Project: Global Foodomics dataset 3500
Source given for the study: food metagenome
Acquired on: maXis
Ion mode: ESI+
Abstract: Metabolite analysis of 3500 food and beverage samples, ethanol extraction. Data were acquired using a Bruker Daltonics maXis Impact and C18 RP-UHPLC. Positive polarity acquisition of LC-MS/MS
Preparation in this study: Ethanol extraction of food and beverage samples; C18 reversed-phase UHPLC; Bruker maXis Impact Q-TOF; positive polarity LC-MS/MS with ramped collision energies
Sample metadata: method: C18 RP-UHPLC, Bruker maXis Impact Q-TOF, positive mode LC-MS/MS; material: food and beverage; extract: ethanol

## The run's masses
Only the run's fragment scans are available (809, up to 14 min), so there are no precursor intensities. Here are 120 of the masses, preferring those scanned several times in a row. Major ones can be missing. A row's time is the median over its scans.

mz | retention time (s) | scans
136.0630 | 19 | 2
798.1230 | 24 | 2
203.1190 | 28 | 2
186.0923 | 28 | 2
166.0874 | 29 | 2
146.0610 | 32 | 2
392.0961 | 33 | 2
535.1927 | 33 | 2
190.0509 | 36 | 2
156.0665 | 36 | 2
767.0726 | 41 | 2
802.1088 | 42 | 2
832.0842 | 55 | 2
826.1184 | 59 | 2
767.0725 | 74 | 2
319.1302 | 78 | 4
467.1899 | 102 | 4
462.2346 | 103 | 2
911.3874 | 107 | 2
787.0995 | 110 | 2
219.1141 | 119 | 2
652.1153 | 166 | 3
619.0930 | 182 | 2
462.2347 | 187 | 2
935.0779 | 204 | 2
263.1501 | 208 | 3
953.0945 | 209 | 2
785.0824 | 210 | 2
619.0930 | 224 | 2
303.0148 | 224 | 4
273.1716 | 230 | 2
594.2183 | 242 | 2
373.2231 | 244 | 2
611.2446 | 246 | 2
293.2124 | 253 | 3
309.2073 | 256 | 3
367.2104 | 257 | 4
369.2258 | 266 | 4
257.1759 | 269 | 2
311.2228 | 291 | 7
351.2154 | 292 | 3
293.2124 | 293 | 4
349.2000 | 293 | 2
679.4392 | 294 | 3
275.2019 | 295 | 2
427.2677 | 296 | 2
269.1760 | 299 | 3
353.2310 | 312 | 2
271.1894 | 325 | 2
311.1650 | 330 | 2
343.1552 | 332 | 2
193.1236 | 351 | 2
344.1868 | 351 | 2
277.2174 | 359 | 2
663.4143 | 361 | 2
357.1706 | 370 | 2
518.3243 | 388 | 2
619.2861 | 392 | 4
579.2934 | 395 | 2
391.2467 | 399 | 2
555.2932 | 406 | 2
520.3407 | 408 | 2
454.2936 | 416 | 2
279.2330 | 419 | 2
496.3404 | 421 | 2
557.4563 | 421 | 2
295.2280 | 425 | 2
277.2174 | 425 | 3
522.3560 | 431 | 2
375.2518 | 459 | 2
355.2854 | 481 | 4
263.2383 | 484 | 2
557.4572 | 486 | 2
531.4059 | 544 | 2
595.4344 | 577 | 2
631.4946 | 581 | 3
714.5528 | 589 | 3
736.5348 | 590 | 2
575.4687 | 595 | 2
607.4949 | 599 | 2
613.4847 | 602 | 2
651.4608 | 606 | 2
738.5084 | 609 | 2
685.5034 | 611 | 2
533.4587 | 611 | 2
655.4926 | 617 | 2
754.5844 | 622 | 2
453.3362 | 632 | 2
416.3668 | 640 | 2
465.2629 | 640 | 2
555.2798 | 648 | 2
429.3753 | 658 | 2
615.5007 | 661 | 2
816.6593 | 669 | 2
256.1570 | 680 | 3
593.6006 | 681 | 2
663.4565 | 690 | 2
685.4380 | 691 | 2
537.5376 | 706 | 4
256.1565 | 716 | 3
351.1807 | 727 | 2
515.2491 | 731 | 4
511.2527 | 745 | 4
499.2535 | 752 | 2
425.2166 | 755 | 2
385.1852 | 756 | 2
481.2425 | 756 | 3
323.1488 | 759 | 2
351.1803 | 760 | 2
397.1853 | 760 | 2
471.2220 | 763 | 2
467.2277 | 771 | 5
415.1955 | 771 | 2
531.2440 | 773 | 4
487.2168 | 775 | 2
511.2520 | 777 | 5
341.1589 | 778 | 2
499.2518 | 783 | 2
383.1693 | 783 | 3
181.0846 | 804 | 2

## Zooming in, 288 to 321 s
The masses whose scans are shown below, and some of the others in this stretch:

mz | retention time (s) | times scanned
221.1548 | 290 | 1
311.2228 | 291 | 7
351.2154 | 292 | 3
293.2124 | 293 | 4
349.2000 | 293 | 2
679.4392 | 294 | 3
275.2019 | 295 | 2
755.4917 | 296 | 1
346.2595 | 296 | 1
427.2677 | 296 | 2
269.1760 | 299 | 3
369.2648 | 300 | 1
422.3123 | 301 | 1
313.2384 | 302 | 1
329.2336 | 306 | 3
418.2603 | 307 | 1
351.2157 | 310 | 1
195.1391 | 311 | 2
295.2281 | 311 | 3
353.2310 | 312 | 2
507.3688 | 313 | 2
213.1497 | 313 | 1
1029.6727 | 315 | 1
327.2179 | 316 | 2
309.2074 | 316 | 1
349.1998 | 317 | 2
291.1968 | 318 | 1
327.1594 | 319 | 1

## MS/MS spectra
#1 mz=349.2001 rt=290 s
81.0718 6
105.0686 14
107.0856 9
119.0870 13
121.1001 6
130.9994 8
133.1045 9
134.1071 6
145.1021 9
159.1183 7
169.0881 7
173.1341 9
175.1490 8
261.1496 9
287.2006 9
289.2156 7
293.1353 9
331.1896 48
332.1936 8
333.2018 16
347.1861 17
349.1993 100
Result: Best ion formula, uncertain: C18H30NaO5+.
Peaks:
349.1993: C18H30NaO5+ precursor
331.1896: C18H28NaO4+ loss of H2O
287.2006: C17H28NaO2+ loss of CH2O3
175.1490: C13H19+
173.1341: C13H17+
169.0881: C9H13O3+
159.1183: C12H15+
145.1021: C11H13+
130.9994: C4H3O5+
119.0870: C9H11+
107.0856: C8H11+

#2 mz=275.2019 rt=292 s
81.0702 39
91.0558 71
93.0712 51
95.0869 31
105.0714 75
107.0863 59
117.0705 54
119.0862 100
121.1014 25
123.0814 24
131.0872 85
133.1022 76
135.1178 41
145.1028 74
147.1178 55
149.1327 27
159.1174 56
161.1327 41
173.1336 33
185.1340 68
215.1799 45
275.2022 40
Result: The ion is C18H27O2+.
Peaks:
275.2022: C18H27O2+ precursor
215.1799: C16H23+ loss of C2H4O2
185.1340: C14H17+ loss of C4H10O2
173.1336: C13H17+
159.1174: C12H15+
149.1327: C11H17+
147.1178: C11H15+
145.1028: C11H13+
135.1178: C10H15+
133.1022: C10H13+
131.0872: C10H11+
121.1014: C9H13+
119.0862: C9H11+
117.0705: C9H9+
107.0863: C8H11+
105.0714: C8H9+
95.0869: C7H11+
93.0712: C7H9+
91.0558: C7H7+
81.0702: C6H9+

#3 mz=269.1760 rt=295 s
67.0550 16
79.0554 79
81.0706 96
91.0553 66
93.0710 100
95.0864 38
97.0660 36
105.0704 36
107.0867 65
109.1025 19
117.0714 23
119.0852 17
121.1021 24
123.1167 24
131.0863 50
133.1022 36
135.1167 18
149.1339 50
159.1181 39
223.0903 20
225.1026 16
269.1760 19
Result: The ion is C15H25O4+.
Peaks:
269.1760: C15H25O4+ precursor
159.1181: C12H15+
149.1339: C11H17+
133.1022: C10H13+
131.0863: C10H11+
121.1021: C9H13+
117.0714: C9H9+
109.1025: C8H13+
107.0867: C8H11+
105.0704: C8H9+
97.0660: C6H9O+
95.0864: C7H11+
93.0710: C7H9+
91.0553: C7H7+
81.0706: C6H9+
79.0554: C6H7+
67.0550: C5H7+

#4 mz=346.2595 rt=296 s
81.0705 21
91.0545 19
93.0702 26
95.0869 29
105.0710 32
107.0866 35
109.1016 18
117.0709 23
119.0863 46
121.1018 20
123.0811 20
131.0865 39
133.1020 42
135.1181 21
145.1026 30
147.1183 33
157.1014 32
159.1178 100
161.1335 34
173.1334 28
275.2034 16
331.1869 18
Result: Best ion formula, uncertain: C18H36NO5+. This ion alone may not settle the call.
Peaks:
275.2034: C18H27O2+
173.1334: C13H17+
161.1335: C12H17+
159.1178: C12H15+
147.1183: C11H15+
145.1026: C11H13+
135.1181: C10H15+
133.1020: C10H13+
131.0865: C10H11+
121.1018: C9H13+
119.0863: C9H11+
117.0709: C9H9+
109.1016: C8H13+
107.0866: C8H11+
105.0710: C8H9+
95.0869: C7H11+
93.0702: C7H9+
91.0545: C7H7+
81.0705: C6H9+

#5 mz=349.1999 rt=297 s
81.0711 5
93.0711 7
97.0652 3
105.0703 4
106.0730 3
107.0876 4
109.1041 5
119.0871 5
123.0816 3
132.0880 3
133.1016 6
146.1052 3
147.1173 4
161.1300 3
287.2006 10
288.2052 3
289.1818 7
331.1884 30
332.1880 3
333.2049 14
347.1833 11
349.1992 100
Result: Best ion formula, uncertain: C18H30NaO5+.

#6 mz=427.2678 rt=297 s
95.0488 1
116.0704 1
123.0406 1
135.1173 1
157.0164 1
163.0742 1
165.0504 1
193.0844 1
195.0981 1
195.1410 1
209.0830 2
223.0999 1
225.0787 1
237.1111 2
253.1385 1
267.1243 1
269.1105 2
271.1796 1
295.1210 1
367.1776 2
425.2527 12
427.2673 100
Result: Best ion formula, uncertain: C21H40NaO7+. This ion alone may not settle the call.

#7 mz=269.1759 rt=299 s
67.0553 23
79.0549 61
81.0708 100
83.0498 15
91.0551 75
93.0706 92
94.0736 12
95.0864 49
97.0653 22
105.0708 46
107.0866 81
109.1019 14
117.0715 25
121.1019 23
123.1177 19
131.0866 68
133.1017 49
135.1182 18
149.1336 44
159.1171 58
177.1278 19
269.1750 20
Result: The ion is C15H25O4+.
Peaks:
269.1750: C15H25O4+ precursor
177.1278: C12H17O+ loss of C3H8O3
159.1171: C12H15+
149.1336: C11H17+
135.1182: C10H15+
133.1017: C10H13+
131.0866: C10H11+
123.1177: C9H15+
121.1019: C9H13+
117.0715: C9H9+
109.1019: C8H13+
107.0866: C8H11+
105.0708: C8H9+
97.0653: C6H9O+
95.0864: C7H11+
93.0706: C7H9+
91.0551: C7H7+
83.0498: C5H7O+
81.0708: C6H9+
79.0549: C6H7+
67.0553: C5H7+

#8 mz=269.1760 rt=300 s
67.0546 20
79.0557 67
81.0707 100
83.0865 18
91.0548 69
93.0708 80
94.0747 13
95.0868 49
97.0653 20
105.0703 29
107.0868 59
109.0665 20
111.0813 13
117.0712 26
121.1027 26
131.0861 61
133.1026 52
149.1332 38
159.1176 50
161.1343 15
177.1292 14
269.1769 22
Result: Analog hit: 3-methylidene-4-[(E)-3-methyl-4-(4-methyl-5-oxooxolan-2-yl)but-2-enyl]oxolan-2-one | C=C1C(=O)OCC1CC=C(C)CC1CC(C)C(=O)O1 | [M+H]+ | delta +4.0313 | +H4. That gives C15H24O4 ([M+H]+). The scaffold is a hypothesis.
Peaks:
269.1769: C15H25O4+ precursor
177.1292: C12H17O+ loss of C3H8O3
161.1343: C12H17+
159.1176: C12H15+
149.1332: C11H17+
133.1026: C10H13+
131.0861: C10H11+
121.1027: C9H13+
117.0712: C9H9+
109.0665: C7H9O+
107.0868: C8H11+
105.0703: C8H9+
97.0653: C6H9O+
95.0868: C7H11+
93.0708: C7H9+
91.0548: C7H7+
83.0865: C6H11+
81.0707: C6H9+
79.0557: C6H7+
67.0546: C5H7+

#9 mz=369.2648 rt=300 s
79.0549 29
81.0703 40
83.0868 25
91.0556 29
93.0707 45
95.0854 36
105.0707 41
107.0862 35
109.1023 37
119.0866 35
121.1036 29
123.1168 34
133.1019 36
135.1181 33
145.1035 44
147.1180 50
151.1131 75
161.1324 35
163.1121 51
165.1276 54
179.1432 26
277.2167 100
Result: Tentatively the lipid MG 18:3;O (C21H36O5, [M+H]+).
Peaks:
277.2167: C18H29O2+ loss of C3H8O3
163.1121: C11H15O+
151.1131: C10H15O+
147.1180: C11H15+
135.1181: C10H15+
133.1019: C10H13+
123.1168: C9H15+
119.0866: C9H11+
109.1023: C8H13+
107.0862: C8H11+
105.0707: C8H9+
95.0854: C7H11+
93.0707: C7H9+
91.0556: C7H7+
83.0868: C6H11+
81.0703: C6H9+
79.0549: C6H7+

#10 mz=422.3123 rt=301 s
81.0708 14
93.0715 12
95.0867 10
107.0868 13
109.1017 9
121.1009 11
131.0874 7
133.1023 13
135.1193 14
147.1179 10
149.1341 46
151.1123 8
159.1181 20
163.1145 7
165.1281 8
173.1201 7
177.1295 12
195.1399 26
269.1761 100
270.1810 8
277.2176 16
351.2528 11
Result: Best ion formula, uncertain: C21H44NO7+.
Peaks:
277.2176: C18H29O2+
195.1399: C12H19O2+
177.1295: C12H17O+
165.1281: C11H17O+
159.1181: C12H15+
151.1123: C10H15O+
149.1341: C11H17+
147.1179: C11H15+
133.1023: C10H13+
131.0874: C10H11+
109.1017: C8H13+
107.0868: C8H11+
95.0867: C7H11+
93.0715: C7H9+
81.0708: C6H9+

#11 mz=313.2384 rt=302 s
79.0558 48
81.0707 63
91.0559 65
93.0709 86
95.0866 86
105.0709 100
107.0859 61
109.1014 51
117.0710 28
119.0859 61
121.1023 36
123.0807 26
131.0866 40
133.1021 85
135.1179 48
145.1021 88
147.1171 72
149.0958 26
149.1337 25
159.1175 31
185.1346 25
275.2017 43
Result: Ion C18H33O4+, likely [M+H]+ of C18H32O4; structure open.
Peaks:
159.1175: C12H15+
149.1337: C11H17+
147.1171: C11H15+
145.1021: C11H13+
135.1179: C10H15+
133.1021: C10H13+
131.0866: C10H11+
121.1023: C9H13+
119.0859: C9H11+
117.0710: C9H9+
109.1014: C8H13+
107.0859: C8H11+
105.0709: C8H9+
95.0866: C7H11+
93.0709: C7H9+
91.0559: C7H7+
81.0707: C6H9+
79.0558: C6H7+

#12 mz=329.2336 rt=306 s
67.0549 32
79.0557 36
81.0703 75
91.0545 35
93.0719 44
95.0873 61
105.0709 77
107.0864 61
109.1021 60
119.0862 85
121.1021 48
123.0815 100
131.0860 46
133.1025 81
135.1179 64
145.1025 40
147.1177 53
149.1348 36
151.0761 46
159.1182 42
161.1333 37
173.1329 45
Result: Ion C18H33O5+, likely [M+H]+ of C18H32O5; structure open.
Peaks:
173.1329: C13H17+
161.1333: C12H17+
159.1182: C12H15+
151.0761: C9H11O2+
147.1177: C11H15+
145.1025: C11H13+
135.1179: C10H15+
133.1025: C10H13+
131.0860: C10H11+
121.1021: C9H13+
119.0862: C9H11+
109.1021: C8H13+
107.0864: C8H11+
105.0709: C8H9+
91.0545: C7H7+
81.0703: C6H9+
79.0557: C6H7+
67.0549: C5H7+
Ranked candidates for C18H32O5 [M+H]+:
23% CCCCCC1CCCCCC(O)CC(O)C(O)C=CC(=O)O1
3% Aspicilin, CC1CCCCCCCCCCC(O)C(O)C(O)C=CC(=O)O1
74% not listed

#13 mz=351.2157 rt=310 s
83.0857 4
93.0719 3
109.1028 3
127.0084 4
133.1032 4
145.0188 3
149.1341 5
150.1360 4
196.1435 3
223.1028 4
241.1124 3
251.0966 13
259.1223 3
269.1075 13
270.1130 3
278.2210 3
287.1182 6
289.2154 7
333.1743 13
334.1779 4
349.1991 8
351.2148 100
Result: Elutes with scan 12, and together they fit one molecule, C18H32O5, as [M+H]+ there and [M+Na]+ here. Going by this scan only: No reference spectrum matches. No confident formula. Low-mass fragments fit 149.1341 C11H17+, 133.1032 C10H13+, 109.1028 C8H13+, 83.0857 C6H11+.

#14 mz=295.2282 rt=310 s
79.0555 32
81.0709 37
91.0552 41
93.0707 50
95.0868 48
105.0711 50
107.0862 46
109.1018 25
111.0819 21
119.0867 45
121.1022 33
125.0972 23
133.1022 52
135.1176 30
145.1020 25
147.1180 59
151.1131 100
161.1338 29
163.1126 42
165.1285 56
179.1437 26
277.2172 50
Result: The ion is C18H31O3+.
Peaks:
277.2172: C18H29O2+ loss of H2O
179.1437: C12H19O+
165.1285: C11H17O+
163.1126: C11H15O+
161.1338: C12H17+
151.1131: C10H15O+
147.1180: C11H15+
145.1020: C11H13+
135.1176: C10H15+
133.1022: C10H13+
125.0972: C8H13O+
121.1022: C9H13+
119.0867: C9H11+
111.0819: C7H11O+
109.1018: C8H13+
107.0862: C8H11+
105.0711: C8H9+
95.0868: C7H11+
93.0707: C7H9+
91.0552: C7H7+
81.0709: C6H9+
79.0555: C6H7+

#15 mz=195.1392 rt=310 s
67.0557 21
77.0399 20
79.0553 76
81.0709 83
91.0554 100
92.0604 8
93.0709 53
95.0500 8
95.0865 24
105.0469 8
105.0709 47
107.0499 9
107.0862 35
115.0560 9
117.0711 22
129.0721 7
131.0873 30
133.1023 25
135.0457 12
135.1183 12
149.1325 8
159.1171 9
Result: The ion is C12H19O2+.
Peaks:
135.1183: C10H15+ loss of C2H4O2
133.1023: C10H13+ loss of C2H6O2
131.0873: C10H11+
117.0711: C9H9+
115.0560: C9H7+
107.0862: C8H11+ loss of C4H8O2
107.0499: C7H7O+ loss of C5H12O
105.0709: C8H9+ loss of C4H10O2
95.0865: C7H11+
95.0500: C6H7O+
93.0709: C7H9+
91.0554: C7H7+
81.0709: C6H9+
79.0553: C6H7+
77.0399: C6H5+
67.0557: C5H7+

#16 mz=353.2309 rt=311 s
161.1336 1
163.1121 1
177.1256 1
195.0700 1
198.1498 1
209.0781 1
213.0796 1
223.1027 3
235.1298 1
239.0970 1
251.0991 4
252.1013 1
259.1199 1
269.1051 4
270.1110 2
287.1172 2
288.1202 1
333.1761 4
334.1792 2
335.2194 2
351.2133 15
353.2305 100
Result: Best ion formula, uncertain: C18H34NaO5+. This scan alone may not settle the call.

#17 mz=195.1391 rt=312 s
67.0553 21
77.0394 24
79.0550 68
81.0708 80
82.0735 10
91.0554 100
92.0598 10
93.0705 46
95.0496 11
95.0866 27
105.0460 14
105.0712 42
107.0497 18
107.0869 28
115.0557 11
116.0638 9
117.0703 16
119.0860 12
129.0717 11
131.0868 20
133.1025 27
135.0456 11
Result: The ion is C12H19O2+.
Peaks:
133.1025: C10H13+ loss of C2H6O2
131.0868: C10H11+
129.0717: C10H9+
119.0860: C9H11+ loss of C3H8O2
117.0703: C9H9+
115.0557: C9H7+
107.0869: C8H11+ loss of C4H8O2
107.0497: C7H7O+ loss of C5H12O
105.0712: C8H9+ loss of C4H10O2
95.0866: C7H11+
95.0496: C6H7O+
93.0705: C7H9+
91.0554: C7H7+
81.0708: C6H9+
79.0550: C6H7+
77.0394: C6H5+
67.0553: C5H7+

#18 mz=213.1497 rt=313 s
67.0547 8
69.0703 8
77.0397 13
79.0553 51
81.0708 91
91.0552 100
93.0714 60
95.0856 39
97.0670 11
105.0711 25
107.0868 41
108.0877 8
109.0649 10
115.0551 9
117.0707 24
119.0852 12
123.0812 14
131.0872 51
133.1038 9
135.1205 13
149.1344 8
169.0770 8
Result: The ion is C12H21O3+.
Peaks:
149.1344: C11H17+ loss of CH2O2 + H2O
131.0872: C10H11+
117.0707: C9H9+
115.0551: C9H7+
109.0649: C7H9O+
107.0868: C8H11+
105.0711: C8H9+
95.0856: C7H11+
93.0714: C7H9+
91.0552: C7H7+
81.0708: C6H9+
79.0553: C6H7+
77.0397: C6H5+
69.0703: C5H9+
67.0547: C5H7+
Ranked candidates for C12H22O4 [M+H-H2O]+:
13% Dodecanedioic acid, O=C(O)CCCCCCCCCCC(=O)O
87% not listed

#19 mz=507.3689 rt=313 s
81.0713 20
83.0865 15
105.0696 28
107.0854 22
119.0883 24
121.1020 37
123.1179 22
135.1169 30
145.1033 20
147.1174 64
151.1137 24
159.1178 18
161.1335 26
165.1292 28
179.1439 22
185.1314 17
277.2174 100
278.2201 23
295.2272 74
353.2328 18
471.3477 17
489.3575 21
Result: The ion is C30H51O6+.
Peaks:
277.2174: C18H29O2+
179.1439: C12H19O+
165.1292: C11H17O+
161.1335: C12H17+
159.1178: C12H15+
151.1137: C10H15O+
147.1174: C11H15+
145.1033: C11H13+
123.1179: C9H15+
121.1020: C9H13+
107.0854: C8H11+
83.0865: C6H11+
81.0713: C6H9+

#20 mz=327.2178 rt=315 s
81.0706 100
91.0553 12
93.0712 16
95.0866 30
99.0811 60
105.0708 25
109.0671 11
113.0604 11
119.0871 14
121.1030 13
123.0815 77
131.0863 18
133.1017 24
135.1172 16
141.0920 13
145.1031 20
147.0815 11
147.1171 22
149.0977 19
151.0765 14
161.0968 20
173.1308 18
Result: Ion C18H31O5+, likely [M+H]+ of C18H30O5; structure open.
Peaks:
161.0968: C11H13O+
151.0765: C9H11O2+
149.0977: C10H13O+
147.1171: C11H15+
147.0815: C10H11O+
145.1031: C11H13+
141.0920: C8H13O2+
135.1172: C10H15+
133.1017: C10H13+
131.0863: C10H11+
121.1030: C9H13+
119.0871: C9H11+
113.0604: C6H9O2+
105.0708: C8H9+
99.0811: C6H11O+
95.0866: C7H11+
93.0712: C7H9+
91.0553: C7H7+
81.0706: C6H9+

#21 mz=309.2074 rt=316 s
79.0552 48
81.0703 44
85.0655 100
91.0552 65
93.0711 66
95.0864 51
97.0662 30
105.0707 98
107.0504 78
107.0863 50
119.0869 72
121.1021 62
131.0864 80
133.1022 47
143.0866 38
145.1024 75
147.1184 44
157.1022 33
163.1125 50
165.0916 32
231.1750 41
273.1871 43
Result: The ion is C18H29O4+.
Peaks:
273.1871: C18H25O2+ loss of 2 H2O
231.1750: C16H23O+ loss of C2H6O3
165.0916: C10H13O2+
163.1125: C11H15O+
157.1022: C12H13+
147.1184: C11H15+
145.1024: C11H13+
143.0866: C11H11+
133.1022: C10H13+
131.0864: C10H11+
121.1021: C9H13+
119.0869: C9H11+
107.0863: C8H11+
107.0504: C7H7O+
105.0707: C8H9+
97.0662: C6H9O+
95.0864: C7H11+
93.0711: C7H9+
91.0552: C7H7+
85.0655: C5H9O+
81.0703: C6H9+
79.0552: C6H7+

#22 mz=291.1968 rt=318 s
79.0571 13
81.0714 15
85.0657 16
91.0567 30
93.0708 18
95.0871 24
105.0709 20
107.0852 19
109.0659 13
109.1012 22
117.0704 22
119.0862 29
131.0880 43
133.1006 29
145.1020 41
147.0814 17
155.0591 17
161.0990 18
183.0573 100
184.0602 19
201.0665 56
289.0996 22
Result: Elutes with scan 20, and together they fit one molecule, C18H30O5, as [M+H]+ there and [M+H-2H2O]+ here. So this ion is probably C18H27O3+.

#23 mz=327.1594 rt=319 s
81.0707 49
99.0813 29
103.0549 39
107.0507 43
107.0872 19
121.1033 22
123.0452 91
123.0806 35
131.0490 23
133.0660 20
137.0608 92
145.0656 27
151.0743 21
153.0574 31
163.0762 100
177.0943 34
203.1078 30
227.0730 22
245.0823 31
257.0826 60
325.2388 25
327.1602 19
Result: Ion C20H23O4+, likely [M+H]+ of C20H22O4; structure open.
Peaks:
327.1602: C20H23O4+ precursor
257.0826: C15H13O4+ loss of C5H10
245.0823: C14H13O4+ loss of C6H10
227.0730: C14H11O3+
203.1078: C13H15O2+
163.0762: C10H11O2+
145.0656: C10H9O+
137.0608: C8H9O2+
133.0660: C9H9O+
123.0452: C7H7O2+
107.0872: C8H11+
107.0507: C7H7O+
103.0549: C8H7+
99.0813: C6H11O+
81.0707: C6H9+
Ranked candidates for C20H22O4 [M+H]+:
6% COc1ccc2cc1Oc1cc(ccc1O)CCC(=O)CCCC2
5% Galeon, COc1cc2ccc1Oc1cc(ccc1O)CCC(=O)CCCC2
89% not listed

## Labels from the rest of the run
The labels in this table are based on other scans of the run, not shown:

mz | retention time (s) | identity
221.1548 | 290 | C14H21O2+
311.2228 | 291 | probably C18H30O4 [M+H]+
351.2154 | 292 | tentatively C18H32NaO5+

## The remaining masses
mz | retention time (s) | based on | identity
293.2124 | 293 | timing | probably [M+H-H2O]+ of the molecule that gives 311.2228 (C18H30O4)
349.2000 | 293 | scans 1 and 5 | tentatively C18H30NaO5+
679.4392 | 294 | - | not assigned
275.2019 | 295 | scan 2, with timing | probably [M+H-2H2O]+ of the molecule that gives 311.2228 (C18H30O4)
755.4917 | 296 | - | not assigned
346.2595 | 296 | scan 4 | tentatively C18H36NO5+
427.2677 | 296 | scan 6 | tentatively C21H40NaO7+
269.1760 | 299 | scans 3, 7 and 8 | probably C15H24O4 [M+H]+
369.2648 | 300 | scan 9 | tentatively MG 18:3;O, C21H36O5 [M+H]+
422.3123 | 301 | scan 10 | tentatively C21H44NO7+
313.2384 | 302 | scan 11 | probably C18H32O4 [M+H]+
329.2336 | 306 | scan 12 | probably C18H32O5 [M+H]+
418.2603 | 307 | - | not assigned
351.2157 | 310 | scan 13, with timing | probably [M+Na]+ of the molecule that gives 329.2336 (C18H32O5)
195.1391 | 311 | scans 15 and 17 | C12H19O2+
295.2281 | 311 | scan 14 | C18H31O3+
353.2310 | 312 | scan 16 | tentatively C18H34NaO5+
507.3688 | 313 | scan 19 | C30H51O6+
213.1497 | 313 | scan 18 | C12H21O3+
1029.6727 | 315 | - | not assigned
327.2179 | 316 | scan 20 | probably C18H30O5 [M+H]+
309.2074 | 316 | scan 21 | C18H29O4+
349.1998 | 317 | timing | probably [M+Na]+ of the molecule that gives 327.2179 (C18H30O5)
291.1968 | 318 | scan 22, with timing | probably [M+H-2H2O]+ of the molecule that gives 327.2179 (C18H30O5)
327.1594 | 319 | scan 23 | probably C20H22O4 [M+H]+

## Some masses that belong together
- At 291 s, 3 masses probably come from one molecule, C18H30O4: 311.2228 [M+H]+, 293.2124 [M+H-H2O]+ and 275.2019 [M+H-2H2O]+.
- At 306 s, 2 masses probably come from one molecule, C18H32O5: 329.2336 [M+H]+ and 351.2157 [M+Na]+.
- At 316 s, 3 masses probably come from one molecule, C18H30O5: 327.2179 [M+H]+, 349.1998 [M+Na]+ and 291.1968 [M+H-2H2O]+.